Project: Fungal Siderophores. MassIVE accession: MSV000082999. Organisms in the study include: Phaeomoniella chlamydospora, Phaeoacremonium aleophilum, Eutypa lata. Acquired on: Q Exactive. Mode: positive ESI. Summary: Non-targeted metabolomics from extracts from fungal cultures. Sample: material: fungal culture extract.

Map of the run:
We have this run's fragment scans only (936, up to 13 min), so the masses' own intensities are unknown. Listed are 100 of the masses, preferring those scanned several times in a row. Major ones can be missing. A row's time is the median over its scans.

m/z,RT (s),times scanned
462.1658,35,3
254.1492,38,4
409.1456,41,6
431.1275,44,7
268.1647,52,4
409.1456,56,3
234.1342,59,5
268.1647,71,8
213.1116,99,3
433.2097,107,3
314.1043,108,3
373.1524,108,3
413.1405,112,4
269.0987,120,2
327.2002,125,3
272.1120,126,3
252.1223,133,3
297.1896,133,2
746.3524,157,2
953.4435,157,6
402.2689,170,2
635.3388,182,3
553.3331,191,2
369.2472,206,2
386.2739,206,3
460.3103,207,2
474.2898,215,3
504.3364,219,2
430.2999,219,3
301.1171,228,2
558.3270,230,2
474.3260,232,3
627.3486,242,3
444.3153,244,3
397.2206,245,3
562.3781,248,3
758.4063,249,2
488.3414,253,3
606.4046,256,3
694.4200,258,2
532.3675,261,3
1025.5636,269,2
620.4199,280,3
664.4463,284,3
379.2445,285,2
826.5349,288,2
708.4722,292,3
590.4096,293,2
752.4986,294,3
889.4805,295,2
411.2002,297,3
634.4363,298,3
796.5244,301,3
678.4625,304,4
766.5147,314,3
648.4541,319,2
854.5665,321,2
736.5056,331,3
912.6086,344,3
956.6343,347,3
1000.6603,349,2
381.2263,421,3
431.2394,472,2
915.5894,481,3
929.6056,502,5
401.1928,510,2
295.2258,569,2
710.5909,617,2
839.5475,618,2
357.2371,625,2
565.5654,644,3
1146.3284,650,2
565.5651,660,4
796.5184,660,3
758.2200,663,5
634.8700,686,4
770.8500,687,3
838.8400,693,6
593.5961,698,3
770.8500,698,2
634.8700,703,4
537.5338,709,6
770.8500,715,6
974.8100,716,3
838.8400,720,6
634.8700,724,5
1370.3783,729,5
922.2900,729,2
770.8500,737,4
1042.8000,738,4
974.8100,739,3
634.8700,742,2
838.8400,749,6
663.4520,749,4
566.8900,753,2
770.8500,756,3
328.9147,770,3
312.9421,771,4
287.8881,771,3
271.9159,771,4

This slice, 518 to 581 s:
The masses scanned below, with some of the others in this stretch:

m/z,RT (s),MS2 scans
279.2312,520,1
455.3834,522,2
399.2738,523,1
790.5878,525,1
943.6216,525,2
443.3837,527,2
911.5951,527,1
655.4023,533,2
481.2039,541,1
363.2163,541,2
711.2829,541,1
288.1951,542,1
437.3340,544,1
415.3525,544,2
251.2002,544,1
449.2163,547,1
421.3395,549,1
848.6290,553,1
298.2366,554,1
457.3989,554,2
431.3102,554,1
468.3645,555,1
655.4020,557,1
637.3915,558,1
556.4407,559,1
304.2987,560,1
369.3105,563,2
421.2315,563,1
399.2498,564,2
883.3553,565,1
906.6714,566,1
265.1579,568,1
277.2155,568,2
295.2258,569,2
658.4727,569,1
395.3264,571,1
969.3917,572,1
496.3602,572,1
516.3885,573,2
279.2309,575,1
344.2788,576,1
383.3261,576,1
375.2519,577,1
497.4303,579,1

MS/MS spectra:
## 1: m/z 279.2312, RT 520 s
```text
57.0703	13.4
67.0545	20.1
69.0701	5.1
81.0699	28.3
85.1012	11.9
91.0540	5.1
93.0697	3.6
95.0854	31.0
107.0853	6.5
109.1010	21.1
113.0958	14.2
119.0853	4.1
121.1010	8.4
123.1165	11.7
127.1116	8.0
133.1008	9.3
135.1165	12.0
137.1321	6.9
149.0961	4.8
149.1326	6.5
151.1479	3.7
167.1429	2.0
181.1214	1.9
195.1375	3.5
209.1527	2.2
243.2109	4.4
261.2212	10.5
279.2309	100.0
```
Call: Composition C18H31O2+; not identified further. Likely class: Fatty Acyls.
Annotated peaks:
57.0703 C4H9+
67.0545 C5H7+
69.0701 C5H9+
81.0699 C6H9+ (C12H22O2 lost)
85.1012 C6H13+ (C12H18O2 lost)
91.0540 C7H7+ (C11H24O2 lost)
93.0697 C7H9+ (C11H22O2 lost)
95.0854 C7H11+ (C11H20O2 lost)
107.0853 C8H11+ (C10H20O2 lost)
109.1010 C8H13+ (C10H18O2 lost)
113.0958 C7H13O+ (C11H18O lost)
119.0853 C9H11+ (C9H20O2 lost)
121.1010 C9H13+ (C9H18O2 lost)
123.1165 C9H15+ (C9H16O2 lost)
127.1116 C8H15O+ (C10H16O lost)
133.1008 C10H13+ (C8H18O2 lost)
135.1165 C10H15+ (C8H16O2 lost)
137.1321 C10H17+ (C8H14O2 lost)
149.0961 C10H13O+ (C8H18O lost)
149.1326 C11H17+ (C7H14O2 lost)
151.1479 C11H19+ (C7H12O2 lost)
167.1429 C11H19O+ (C7H12O lost)
181.1214 C11H17O2+ (C7H14 lost)
195.1375 C12H19O2+ (C6H12 lost)
209.1527 C13H21O2+ (C5H10 lost)
243.2109 C18H27+ (2 H2O lost)
261.2212 C18H29O+ (H2O lost)
279.2309 C18H31O2+ precursor

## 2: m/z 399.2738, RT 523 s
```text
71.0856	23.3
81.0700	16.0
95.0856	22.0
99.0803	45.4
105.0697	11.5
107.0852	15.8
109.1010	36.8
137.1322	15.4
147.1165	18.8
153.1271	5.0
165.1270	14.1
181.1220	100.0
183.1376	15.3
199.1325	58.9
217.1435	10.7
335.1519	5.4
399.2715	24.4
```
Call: C22H39O6+; most likely C22H38O6 as [M+H]+. No structure assigned.
Ranked candidates for C22H38O6 [M+H]+:
14% CCC(O)CC1CCC(C(C)C(=O)OC(CC)CC2CCC(C(C)C=O)O2)O1 (in silico)
13% CC=CC1OC(=O)C(C)C(O)C(C)C(O)C(C)CC(C)C(=O)C(C)C(O)C1C
73% not listed
Annotated peaks:
71.0856 C5H11+
81.0700 C6H9+
95.0856 C7H11+
99.0803 C6H11O+
105.0697 C8H9+
107.0852 C8H11+
109.1010 C8H13+
137.1322 C10H17+
147.1165 C11H15+
153.1271 C10H17O+
165.1270 C11H17O+
181.1220 C11H17O2+
183.1376 C11H19O2+
199.1325 C11H19O3+
217.1435 C11H21O4+ (C11H18O2 lost)
399.2715 C22H39O6+ precursor

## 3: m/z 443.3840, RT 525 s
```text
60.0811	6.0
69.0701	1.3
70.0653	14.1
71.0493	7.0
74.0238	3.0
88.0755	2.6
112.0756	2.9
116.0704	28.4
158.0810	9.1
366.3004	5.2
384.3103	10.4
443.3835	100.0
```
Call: Tentative formulas, best first: C25H51N2O4+ 0.34. Losses from the precursor: C3H9N to 384.3103. Small ions: 158.0810 C7H12NO3+, 116.0704 C5H10NO2+, 112.0756 C6H10NO+, 88.0755 C4H10NO+, 74.0238 C2H4NO2+, 71.0493 C4H7O+, 70.0653 C4H8N+. Often a marker: 70.0653 (proline immonium); isomers are possible.

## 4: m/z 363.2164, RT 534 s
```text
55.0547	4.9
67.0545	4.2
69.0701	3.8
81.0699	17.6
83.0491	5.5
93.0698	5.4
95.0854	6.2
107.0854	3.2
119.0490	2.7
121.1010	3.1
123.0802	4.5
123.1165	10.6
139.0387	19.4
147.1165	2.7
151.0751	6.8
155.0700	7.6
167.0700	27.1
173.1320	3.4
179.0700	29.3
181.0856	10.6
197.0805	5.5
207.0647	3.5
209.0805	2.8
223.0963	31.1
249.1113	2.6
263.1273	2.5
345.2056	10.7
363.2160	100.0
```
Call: Composition C21H31O5+; not identified further.
Annotated peaks:
55.0547 C4H7+
67.0545 C5H7+
69.0701 C5H9+
81.0699 C6H9+
83.0491 C5H7O+
93.0698 C7H9+
95.0854 C7H11+
107.0854 C8H11+
119.0490 C8H7O+
121.1010 C9H13+
123.0802 C8H11O+
123.1165 C9H15+
139.0387 C7H7O3+
147.1165 C11H15+
151.0751 C9H11O2+
155.0700 C8H11O3+
167.0700 C9H11O3+ (C12H20O2 lost)
173.1320 C13H17+ (C8H14O5 lost)
179.0700 C10H11O3+ (C11H20O2 lost)
181.0856 C10H13O3+ (C11H18O2 lost)
197.0805 C10H13O4+ (C11H18O lost)
207.0647 C11H11O4+ (C10H20O lost)
209.0805 C11H13O4+ (C10H18O lost)
223.0963 C12H15O4+ (C9H16O lost)
249.1113 C14H17O4+ (C7H14O lost)
263.1273 C15H19O4+ (C6H12O lost)
345.2056 C21H29O4+ (H2O lost)
363.2160 C21H31O5+ precursor

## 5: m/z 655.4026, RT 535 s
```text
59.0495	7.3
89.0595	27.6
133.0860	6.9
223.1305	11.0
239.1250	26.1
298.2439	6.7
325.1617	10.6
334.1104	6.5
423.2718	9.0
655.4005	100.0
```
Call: Small ions: 133.0860 C6H13O3+, 89.0595 C4H9O2+, 59.0495 C3H7O+. Often a marker: 133.0860 (polyethylene glycol unit), 89.0595 (polyethylene glycol unit); isomers are possible.

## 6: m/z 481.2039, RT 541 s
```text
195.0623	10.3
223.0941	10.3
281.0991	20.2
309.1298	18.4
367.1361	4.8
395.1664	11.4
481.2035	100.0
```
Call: C23H28F3N4O4+ fits the precursor's mass; [M+H]+ of C23H27F3N4O4. Structure not assigned.
Annotated peaks:
195.0623 C8H10F3O2+
223.0941 C10H14F3O2+
281.0991 C12H16F3O4+
395.1664 C22H21F2N4O+
481.2035 C23H28F3N4O4+ precursor

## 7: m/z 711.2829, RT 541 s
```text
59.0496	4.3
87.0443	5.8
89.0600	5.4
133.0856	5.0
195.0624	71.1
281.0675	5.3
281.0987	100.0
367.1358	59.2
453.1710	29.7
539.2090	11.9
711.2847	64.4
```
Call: Composition C32H48NaO16+; not identified further.
Annotated peaks:
59.0496 C3H7O+
87.0443 C4H7O2+
89.0600 C4H9O2+
133.0856 C6H13O3+
195.0624 C8H12NaO4+
281.0987 C12H18NaO6+
367.1358 C16H24NaO8+
453.1710 C20H30NaO10+
539.2090 C24H36NaO12+ (C8H12O4 lost)
711.2847 C32H48NaO16+ precursor

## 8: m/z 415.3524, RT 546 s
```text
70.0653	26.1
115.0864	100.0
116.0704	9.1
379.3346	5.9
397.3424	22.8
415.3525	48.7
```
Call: C23H47N2O4+; most likely C23H46N2O4 as [M+H]+. No structure assigned. Likely class: Carboxylic acids and derivatives.
Ranked candidates for C23H46N2O4 [M+H]+:
19% 3-hydroxyoctadecanoyl ornithine, CCCCCCCCCCCCCCCC(O)CC(=O)NC(CCCN)C(=O)O
81% not listed
Annotated peaks:
70.0653 C4H8N+
115.0864 C5H11N2O+
116.0704 C5H10NO2+
397.3424 C23H45N2O3+ (H2O lost)
415.3525 C23H47N2O4+ precursor

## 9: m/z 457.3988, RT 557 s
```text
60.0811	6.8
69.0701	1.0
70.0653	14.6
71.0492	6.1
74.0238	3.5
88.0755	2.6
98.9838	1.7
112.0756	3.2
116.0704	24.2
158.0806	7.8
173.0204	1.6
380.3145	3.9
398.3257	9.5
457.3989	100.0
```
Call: Tentative formulas, best first: C26H53N2O4+ 0.77. The first would be C26H52N2O4 as [M+H]+. If C26H53N2O4+: fragments: 398.3257 C23H44NO4+, 380.3145 C23H42NO3+, 158.0806 C7H12NO3+, 116.0704 C5H10NO2+, 112.0756 C6H10NO+, 88.0755 C4H10NO+, 74.0238 C2H4NO2+, 71.0492 C4H7O+, 70.0653 C4H8N+, 69.0701 C5H9+, 60.0811 C3H10N+. Losses from the precursor: C3H9N to 398.3257.

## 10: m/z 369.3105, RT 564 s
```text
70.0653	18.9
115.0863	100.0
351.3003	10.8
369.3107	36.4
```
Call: [M+H-H2O]+ of C21H42N2O4; a weak lead is 3-hydroxyhexadecanoyl ornithine, CCCCCCCCCCCCCC(O)CC(=O)NC(CCCN)C(=O)O or something close to it. Likely class: Carboxylic acids and derivatives.
Ranked candidates:
6% 3-hydroxyhexadecanoyl ornithine, CCCCCCCCCCCCCC(O)CC(=O)NC(CCCN)C(=O)O as [M+H-H2O]+
5% 3-hydroxy-N-[(3R)-2-oxopiperidin-3-yl]hexadecanamide, CCCCCCCCCCCCCC(O)CC(=O)NC1CCCNC1=O as [M+H]+
89% not listed
Annotated peaks:
70.0653 C4H8N+
115.0863 C5H11N2O+
351.3003 C21H39N2O2+ (H2O lost)
369.3107 C21H41N2O3+ precursor

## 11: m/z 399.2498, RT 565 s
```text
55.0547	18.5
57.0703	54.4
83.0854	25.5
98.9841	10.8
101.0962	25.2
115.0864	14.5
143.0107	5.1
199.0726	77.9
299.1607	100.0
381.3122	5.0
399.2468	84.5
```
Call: C18H39O7P, seen as [M+H]+. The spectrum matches Tri(butoxyethyl)phosphate, CCCCOCCOP(=O)(OCCOCCCC)OCCOCCCC (MSI level 2). Compound class: Organic acids and derivatives / Organic phosphoric acids and derivatives.
Annotated peaks:
55.0547 C4H7+
57.0703 C4H9+
83.0854 C6H11+
98.9841 H4O4P+
101.0962 C6H13O+
143.0107 C2H8O5P+
199.0726 C6H16O5P+
299.1607 C12H28O6P+ (C6H12O lost)
399.2468 C18H40O7P+ precursor

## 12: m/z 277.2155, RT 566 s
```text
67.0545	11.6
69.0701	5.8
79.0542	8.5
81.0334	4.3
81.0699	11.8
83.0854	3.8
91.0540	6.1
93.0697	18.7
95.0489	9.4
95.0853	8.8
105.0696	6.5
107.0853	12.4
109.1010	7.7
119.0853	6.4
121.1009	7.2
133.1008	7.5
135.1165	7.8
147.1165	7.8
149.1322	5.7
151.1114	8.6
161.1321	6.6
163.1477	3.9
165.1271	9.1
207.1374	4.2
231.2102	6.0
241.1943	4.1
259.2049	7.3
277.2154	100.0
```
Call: Composition C18H29O2+; not identified further.
Annotated peaks:
67.0545 C5H7+
69.0701 C5H9+
79.0542 C6H7+ (C12H22O2 lost)
81.0334 C5H5O+ (C13H24O lost)
81.0699 C6H9+ (C12H20O2 lost)
83.0854 C6H11+ (C12H18O2 lost)
91.0540 C7H7+ (C11H22O2 lost)
93.0697 C7H9+ (C11H20O2 lost)
95.0489 C6H7O+ (C12H22O lost)
95.0853 C7H11+ (C11H18O2 lost)
105.0696 C8H9+ (C10H20O2 lost)
107.0853 C8H11+ (C10H18O2 lost)
109.1010 C8H13+ (C10H16O2 lost)
119.0853 C9H11+ (C9H18O2 lost)
121.1009 C9H13+ (C9H16O2 lost)
133.1008 C10H13+ (C8H16O2 lost)
135.1165 C10H15+ (C8H14O2 lost)
147.1165 C11H15+ (C7H14O2 lost)
149.1322 C11H17+ (C7H12O2 lost)
151.1114 C10H15O+ (C8H14O lost)
161.1321 C12H17+ (C6H12O2 lost)
163.1477 C12H19+ (C6H10O2 lost)
165.1271 C11H17O+ (C7H12O lost)
207.1374 C13H19O2+ (C5H10 lost)
231.2102 C17H27+ (CH2O2 lost)
241.1943 C18H25+ (2 H2O lost)
259.2049 C18H27O+ (H2O lost)
277.2154 C18H29O2+ precursor

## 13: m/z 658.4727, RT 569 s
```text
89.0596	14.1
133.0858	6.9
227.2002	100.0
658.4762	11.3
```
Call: Likely CCCCCCCCCCCC(=O)OCCOCCOCCOCCOCCOCCOCCOCCOCCOCCO or a close isomer (C32H64O12, [M+NH4]+). Likely class: Fatty Acyls.
Annotated peaks:
89.0596 C4H9O2+
133.0858 C6H13O3+
227.2002 C14H27O2+
658.4762 C32H68NO12+ precursor

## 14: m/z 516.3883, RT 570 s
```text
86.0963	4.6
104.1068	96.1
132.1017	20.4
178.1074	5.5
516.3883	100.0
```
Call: Best ion formula, uncertain: C28H54NO7+.
Annotated peaks:
86.0963 C5H12N+
104.1068 C5H14NO+
132.1017 C6H14NO2+
178.1074 C7H16NO4+
516.3883 C28H54NO7+ precursor

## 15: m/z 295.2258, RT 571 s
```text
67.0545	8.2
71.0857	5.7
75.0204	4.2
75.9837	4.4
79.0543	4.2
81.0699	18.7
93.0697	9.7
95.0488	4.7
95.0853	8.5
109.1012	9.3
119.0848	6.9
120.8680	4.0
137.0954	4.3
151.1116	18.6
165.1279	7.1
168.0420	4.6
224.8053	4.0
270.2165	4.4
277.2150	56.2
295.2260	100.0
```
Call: Composition C18H31O3+; not identified further.
Annotated peaks:
67.0545 C5H7+
71.0857 C5H11+
79.0543 C6H7+
81.0699 C6H9+
93.0697 C7H9+
95.0488 C6H7O+
95.0853 C7H11+
109.1012 C8H13+ (C10H18O3 lost)
119.0848 C9H11+ (C9H20O3 lost)
137.0954 C9H13O+ (C9H18O2 lost)
151.1116 C10H15O+ (C8H16O2 lost)
165.1279 C11H17O+ (C7H14O2 lost)
277.2150 C18H29O2+ (H2O lost)
295.2260 C18H31O3+ precursor

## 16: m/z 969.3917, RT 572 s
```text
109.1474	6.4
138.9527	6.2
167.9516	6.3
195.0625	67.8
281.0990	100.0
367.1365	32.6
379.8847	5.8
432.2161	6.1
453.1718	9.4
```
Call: C44H66NaO22+; most likely C44H66O22 as [M+Na]+. No structure assigned.
Ranked candidates for C44H66O22 [M+Na]+:
20% CC1CC(=O)OC(C)CC(=O)OC(C)CC(=O)OC(C)CC(=O)OC(C)CC(=O)OC(C)CC(=O)OC(C)CC(=O)OC(C)CC(=O)OC(C)CC(=O)OC(C)CC(=O)OC(C)CC(=O)O1 (in silico)
80% not listed
Annotated peaks:
195.0625 C8H12NaO4+
281.0990 C12H18NaO6+
367.1365 C16H24NaO8+
453.1718 C20H30NaO10+

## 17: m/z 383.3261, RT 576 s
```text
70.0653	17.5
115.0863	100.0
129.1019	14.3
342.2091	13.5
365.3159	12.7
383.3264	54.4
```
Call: C22H43N2O3+; most likely C22H42N2O3 as [M+H]+. No structure assigned.
Ranked candidates for C22H42N2O3 [M+H]+:
22% CCCCCCCCCCCCCCC(O)CC(=O)NC1CCCNC1=O (in silico)
78% not listed
Annotated peaks:
70.0653 C4H8N+
115.0863 C5H11N2O+
129.1019 C6H13N2O+
365.3159 C22H41N2O2+ (H2O lost)
383.3264 C22H43N2O3+ precursor

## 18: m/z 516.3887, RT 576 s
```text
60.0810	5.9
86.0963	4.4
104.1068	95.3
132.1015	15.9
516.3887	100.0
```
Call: [M+H]+ of C28H53NO7; a weak lead is LDGCC 18:1, CCCCCCCCC=CCCCCCCCC(=O)OCC(O)COC(OCC[N+](C)(C)C)C(=O)[O-] or something close to it.
Annotated peaks:
60.0810 C3H10N+
86.0963 C5H12N+
104.1068 C5H14NO+
132.1015 C6H14NO2+
516.3887 C28H54NO7+ precursor

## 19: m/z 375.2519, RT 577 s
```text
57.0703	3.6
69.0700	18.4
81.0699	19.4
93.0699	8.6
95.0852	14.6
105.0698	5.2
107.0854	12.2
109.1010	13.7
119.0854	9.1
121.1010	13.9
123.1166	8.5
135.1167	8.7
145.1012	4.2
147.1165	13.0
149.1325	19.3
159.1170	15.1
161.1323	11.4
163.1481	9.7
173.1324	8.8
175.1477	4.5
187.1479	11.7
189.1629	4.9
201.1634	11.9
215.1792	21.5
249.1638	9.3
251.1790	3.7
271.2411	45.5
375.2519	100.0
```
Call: Composition C23H35O4+; not identified further.
Annotated peaks:
57.0703 C4H9+
69.0700 C5H9+
81.0699 C6H9+
93.0699 C7H9+
95.0852 C7H11+
105.0698 C8H9+
107.0854 C8H11+
109.1010 C8H13+
119.0854 C9H11+
121.1010 C9H13+
123.1166 C9H15+
135.1167 C10H15+
145.1012 C11H13+
147.1165 C11H15+
149.1325 C11H17+
159.1170 C12H15+
161.1323 C12H17+
163.1481 C12H19+
173.1324 C13H17+
175.1477 C13H19+
187.1479 C14H19+ (C9H16O4 lost)
189.1629 C14H21+ (C9H14O4 lost)
201.1634 C15H21+ (C8H14O4 lost)
215.1792 C16H23+ (C7H12O4 lost)
271.2411 C20H31+ (C3H4O4 lost)
375.2519 C23H35O4+ precursor

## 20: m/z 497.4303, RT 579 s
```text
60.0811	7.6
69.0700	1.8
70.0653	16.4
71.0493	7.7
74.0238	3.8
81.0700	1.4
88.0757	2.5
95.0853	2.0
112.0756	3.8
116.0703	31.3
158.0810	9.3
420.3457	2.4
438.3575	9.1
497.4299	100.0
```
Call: Best ion formula, uncertain: C29H57N2O4+. Likely class: Carboxylic acids and derivatives.
Annotated peaks:
60.0811 C3H10N+
69.0700 C5H9+
70.0653 C4H8N+
71.0493 C4H7O+
74.0238 C2H4NO2+
81.0700 C6H9+
88.0757 C4H10NO+
95.0853 C7H11+
112.0756 C6H10NO+
116.0703 C5H10NO2+
158.0810 C7H12NO3+
420.3457 C26H46NO3+
438.3575 C26H48NO4+ (C3H9N lost)
497.4299 C29H57N2O4+ precursor

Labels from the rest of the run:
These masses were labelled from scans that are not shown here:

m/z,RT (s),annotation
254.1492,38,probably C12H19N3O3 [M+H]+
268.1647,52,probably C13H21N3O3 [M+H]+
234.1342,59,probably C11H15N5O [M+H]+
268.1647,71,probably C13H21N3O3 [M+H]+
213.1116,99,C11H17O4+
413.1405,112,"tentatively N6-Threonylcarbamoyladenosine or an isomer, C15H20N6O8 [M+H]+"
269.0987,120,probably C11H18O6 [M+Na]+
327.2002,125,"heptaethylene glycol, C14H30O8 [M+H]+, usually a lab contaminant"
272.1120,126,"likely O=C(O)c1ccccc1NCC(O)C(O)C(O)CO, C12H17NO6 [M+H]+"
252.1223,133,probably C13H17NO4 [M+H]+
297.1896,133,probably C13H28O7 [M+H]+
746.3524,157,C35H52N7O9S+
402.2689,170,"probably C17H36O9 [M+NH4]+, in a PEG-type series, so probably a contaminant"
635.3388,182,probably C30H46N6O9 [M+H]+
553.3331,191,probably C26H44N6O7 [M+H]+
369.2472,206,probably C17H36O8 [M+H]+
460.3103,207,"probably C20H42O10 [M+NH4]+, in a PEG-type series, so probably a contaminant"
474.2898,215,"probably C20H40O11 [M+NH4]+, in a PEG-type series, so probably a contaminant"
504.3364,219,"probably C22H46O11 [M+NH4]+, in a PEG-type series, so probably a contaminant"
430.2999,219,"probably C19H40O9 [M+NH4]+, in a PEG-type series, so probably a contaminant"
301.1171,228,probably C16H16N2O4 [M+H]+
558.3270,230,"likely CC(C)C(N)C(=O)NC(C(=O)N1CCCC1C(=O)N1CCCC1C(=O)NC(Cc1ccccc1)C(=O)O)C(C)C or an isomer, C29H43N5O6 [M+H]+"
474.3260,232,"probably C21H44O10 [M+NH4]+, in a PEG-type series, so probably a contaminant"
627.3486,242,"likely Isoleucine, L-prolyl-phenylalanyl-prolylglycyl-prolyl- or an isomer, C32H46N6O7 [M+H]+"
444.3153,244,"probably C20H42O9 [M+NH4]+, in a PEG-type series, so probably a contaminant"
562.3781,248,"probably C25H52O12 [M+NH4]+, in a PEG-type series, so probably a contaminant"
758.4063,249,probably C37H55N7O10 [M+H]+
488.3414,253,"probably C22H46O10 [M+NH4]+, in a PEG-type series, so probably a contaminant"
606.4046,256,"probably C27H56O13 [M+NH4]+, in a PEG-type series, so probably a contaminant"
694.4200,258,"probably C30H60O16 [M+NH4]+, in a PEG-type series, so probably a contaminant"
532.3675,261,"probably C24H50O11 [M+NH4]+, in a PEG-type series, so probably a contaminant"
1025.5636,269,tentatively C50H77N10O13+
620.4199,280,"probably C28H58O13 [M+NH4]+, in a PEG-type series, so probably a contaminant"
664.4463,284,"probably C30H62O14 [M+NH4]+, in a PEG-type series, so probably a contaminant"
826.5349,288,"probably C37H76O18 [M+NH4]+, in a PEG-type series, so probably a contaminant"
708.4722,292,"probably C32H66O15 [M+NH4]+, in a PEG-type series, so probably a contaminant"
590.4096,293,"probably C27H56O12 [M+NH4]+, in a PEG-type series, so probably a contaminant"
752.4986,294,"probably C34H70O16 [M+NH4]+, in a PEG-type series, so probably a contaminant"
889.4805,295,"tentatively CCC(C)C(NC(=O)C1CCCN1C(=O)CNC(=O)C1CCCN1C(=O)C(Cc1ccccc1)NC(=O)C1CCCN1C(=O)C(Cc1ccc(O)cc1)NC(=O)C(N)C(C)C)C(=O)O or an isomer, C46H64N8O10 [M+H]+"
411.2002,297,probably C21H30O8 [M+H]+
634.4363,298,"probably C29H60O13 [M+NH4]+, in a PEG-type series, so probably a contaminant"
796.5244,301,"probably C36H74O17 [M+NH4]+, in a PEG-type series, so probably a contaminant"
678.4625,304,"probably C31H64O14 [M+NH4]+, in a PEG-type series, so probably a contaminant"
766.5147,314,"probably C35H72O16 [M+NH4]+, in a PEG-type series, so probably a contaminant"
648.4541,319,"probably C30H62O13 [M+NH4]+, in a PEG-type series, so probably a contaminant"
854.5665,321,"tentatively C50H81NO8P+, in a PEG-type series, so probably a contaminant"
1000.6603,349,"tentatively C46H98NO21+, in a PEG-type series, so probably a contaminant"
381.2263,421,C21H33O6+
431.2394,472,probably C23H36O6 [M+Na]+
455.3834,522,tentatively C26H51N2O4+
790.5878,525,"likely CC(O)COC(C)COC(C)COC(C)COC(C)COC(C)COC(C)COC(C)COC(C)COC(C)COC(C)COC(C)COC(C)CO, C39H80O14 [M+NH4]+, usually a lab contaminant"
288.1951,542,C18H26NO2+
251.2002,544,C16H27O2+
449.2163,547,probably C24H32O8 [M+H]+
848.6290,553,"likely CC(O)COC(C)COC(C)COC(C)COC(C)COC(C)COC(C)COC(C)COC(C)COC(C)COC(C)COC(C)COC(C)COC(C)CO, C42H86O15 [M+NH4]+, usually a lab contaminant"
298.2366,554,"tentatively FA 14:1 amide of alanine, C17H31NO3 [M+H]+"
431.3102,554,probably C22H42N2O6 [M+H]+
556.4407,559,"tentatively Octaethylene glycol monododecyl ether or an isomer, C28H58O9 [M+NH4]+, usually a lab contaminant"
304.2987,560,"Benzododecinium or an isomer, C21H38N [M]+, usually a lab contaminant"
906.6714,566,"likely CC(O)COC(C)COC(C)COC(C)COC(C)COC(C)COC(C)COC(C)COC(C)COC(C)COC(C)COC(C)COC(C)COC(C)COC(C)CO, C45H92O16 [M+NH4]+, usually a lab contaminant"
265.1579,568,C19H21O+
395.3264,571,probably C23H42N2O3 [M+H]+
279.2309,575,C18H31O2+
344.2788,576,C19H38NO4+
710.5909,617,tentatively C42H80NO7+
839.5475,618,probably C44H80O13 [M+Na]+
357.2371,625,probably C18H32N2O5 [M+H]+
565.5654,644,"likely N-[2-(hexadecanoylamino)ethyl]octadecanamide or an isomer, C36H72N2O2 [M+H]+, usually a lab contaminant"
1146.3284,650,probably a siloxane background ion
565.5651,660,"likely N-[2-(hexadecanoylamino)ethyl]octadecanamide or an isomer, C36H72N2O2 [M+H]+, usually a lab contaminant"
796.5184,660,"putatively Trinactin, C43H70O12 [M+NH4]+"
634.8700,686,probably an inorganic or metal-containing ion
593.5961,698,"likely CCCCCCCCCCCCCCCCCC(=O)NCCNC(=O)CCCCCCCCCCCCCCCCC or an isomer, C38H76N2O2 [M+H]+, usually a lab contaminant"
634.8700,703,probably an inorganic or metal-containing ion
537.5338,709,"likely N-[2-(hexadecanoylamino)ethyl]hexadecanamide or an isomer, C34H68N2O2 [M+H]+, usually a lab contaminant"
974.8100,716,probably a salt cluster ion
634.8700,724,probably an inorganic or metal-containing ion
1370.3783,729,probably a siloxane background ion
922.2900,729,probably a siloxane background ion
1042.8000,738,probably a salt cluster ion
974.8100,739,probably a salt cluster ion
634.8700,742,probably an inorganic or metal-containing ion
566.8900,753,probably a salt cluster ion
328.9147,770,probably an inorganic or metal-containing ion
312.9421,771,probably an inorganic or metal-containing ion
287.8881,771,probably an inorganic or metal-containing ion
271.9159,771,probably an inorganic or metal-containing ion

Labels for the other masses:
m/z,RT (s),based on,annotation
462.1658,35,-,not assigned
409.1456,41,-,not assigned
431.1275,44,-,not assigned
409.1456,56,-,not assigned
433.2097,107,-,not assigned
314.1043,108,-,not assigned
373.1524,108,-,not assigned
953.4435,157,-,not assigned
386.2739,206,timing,probably [M+NH4]+ of the molecule that gives 369.2472 (C17H36O8)
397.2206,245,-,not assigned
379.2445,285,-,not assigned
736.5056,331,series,"probably an ethoxylated polymer, in a series 44.026 Da apart in neutral mass"
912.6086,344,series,"probably an ethoxylated polymer, in a series 44.026 Da apart in neutral mass"
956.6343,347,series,"probably an ethoxylated polymer, in a series 44.026 Da apart in neutral mass"
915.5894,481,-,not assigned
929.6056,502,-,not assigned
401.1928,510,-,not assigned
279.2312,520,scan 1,C18H31O2+
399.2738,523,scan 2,probably C22H38O6 [M+H]+
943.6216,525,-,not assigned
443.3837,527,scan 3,not assigned
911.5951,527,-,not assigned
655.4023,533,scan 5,not assigned
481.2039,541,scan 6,probably C23H27F3N4O4 [M+H]+
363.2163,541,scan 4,C21H31O5+
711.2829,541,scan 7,C32H48NaO16+
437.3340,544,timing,probably [M+Na]+ of the molecule that gives 415.3525 (C23H46N2O4)
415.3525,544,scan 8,probably C23H46N2O4 [M+H]+
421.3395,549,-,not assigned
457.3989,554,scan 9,not assigned
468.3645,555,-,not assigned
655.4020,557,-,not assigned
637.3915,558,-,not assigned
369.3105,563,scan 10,"tentatively 3-hydroxyhexadecanoyl ornithine or an isomer, C21H42N2O4 [M+H-H2O]+"
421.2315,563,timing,"probably [M+Na]+ of the molecule that gives 399.2498 (putatively Tri(butoxyethyl)phosphate), usually a lab contaminant"
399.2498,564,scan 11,"putatively Tri(butoxyethyl)phosphate, C18H39O7P [M+H]+, usually a lab contaminant"
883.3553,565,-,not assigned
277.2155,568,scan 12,C18H29O2+
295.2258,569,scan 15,C18H31O3+
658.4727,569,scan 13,"likely CCCCCCCCCCCC(=O)OCCOCCOCCOCCOCCOCCOCCOCCOCCOCCO or an isomer, C32H64O12 [M+NH4]+, usually a lab contaminant"
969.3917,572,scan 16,probably C44H66O22 [M+Na]+
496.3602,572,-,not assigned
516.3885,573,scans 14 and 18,"tentatively LDGCC 18:1 or an isomer, C28H53NO7 [M+H]+"
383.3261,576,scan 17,probably C22H42N2O3 [M+H]+
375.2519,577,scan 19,C23H35O4+
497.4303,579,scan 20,tentatively C29H57N2O4+
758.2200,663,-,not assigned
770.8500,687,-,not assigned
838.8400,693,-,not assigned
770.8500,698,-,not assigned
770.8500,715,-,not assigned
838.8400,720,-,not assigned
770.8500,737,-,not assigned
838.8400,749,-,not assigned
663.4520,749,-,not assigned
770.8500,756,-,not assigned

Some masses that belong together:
- At 206 s, 2 masses probably come from one molecule, C17H36O8: 369.2472 [M+H]+ and 386.2739 [M+NH4]+.
- At 544 s, 2 masses probably come from one molecule, C23H46N2O4: 415.3525 [M+H]+ and 437.3340 [M+Na]+.
- At 564 s, 2 masses probably come from one molecule, putatively Tri(butoxyethyl)phosphate (C18H39O7P), usually a lab contaminant: 399.2498 [M+H]+ and 421.2315 [M+Na]+.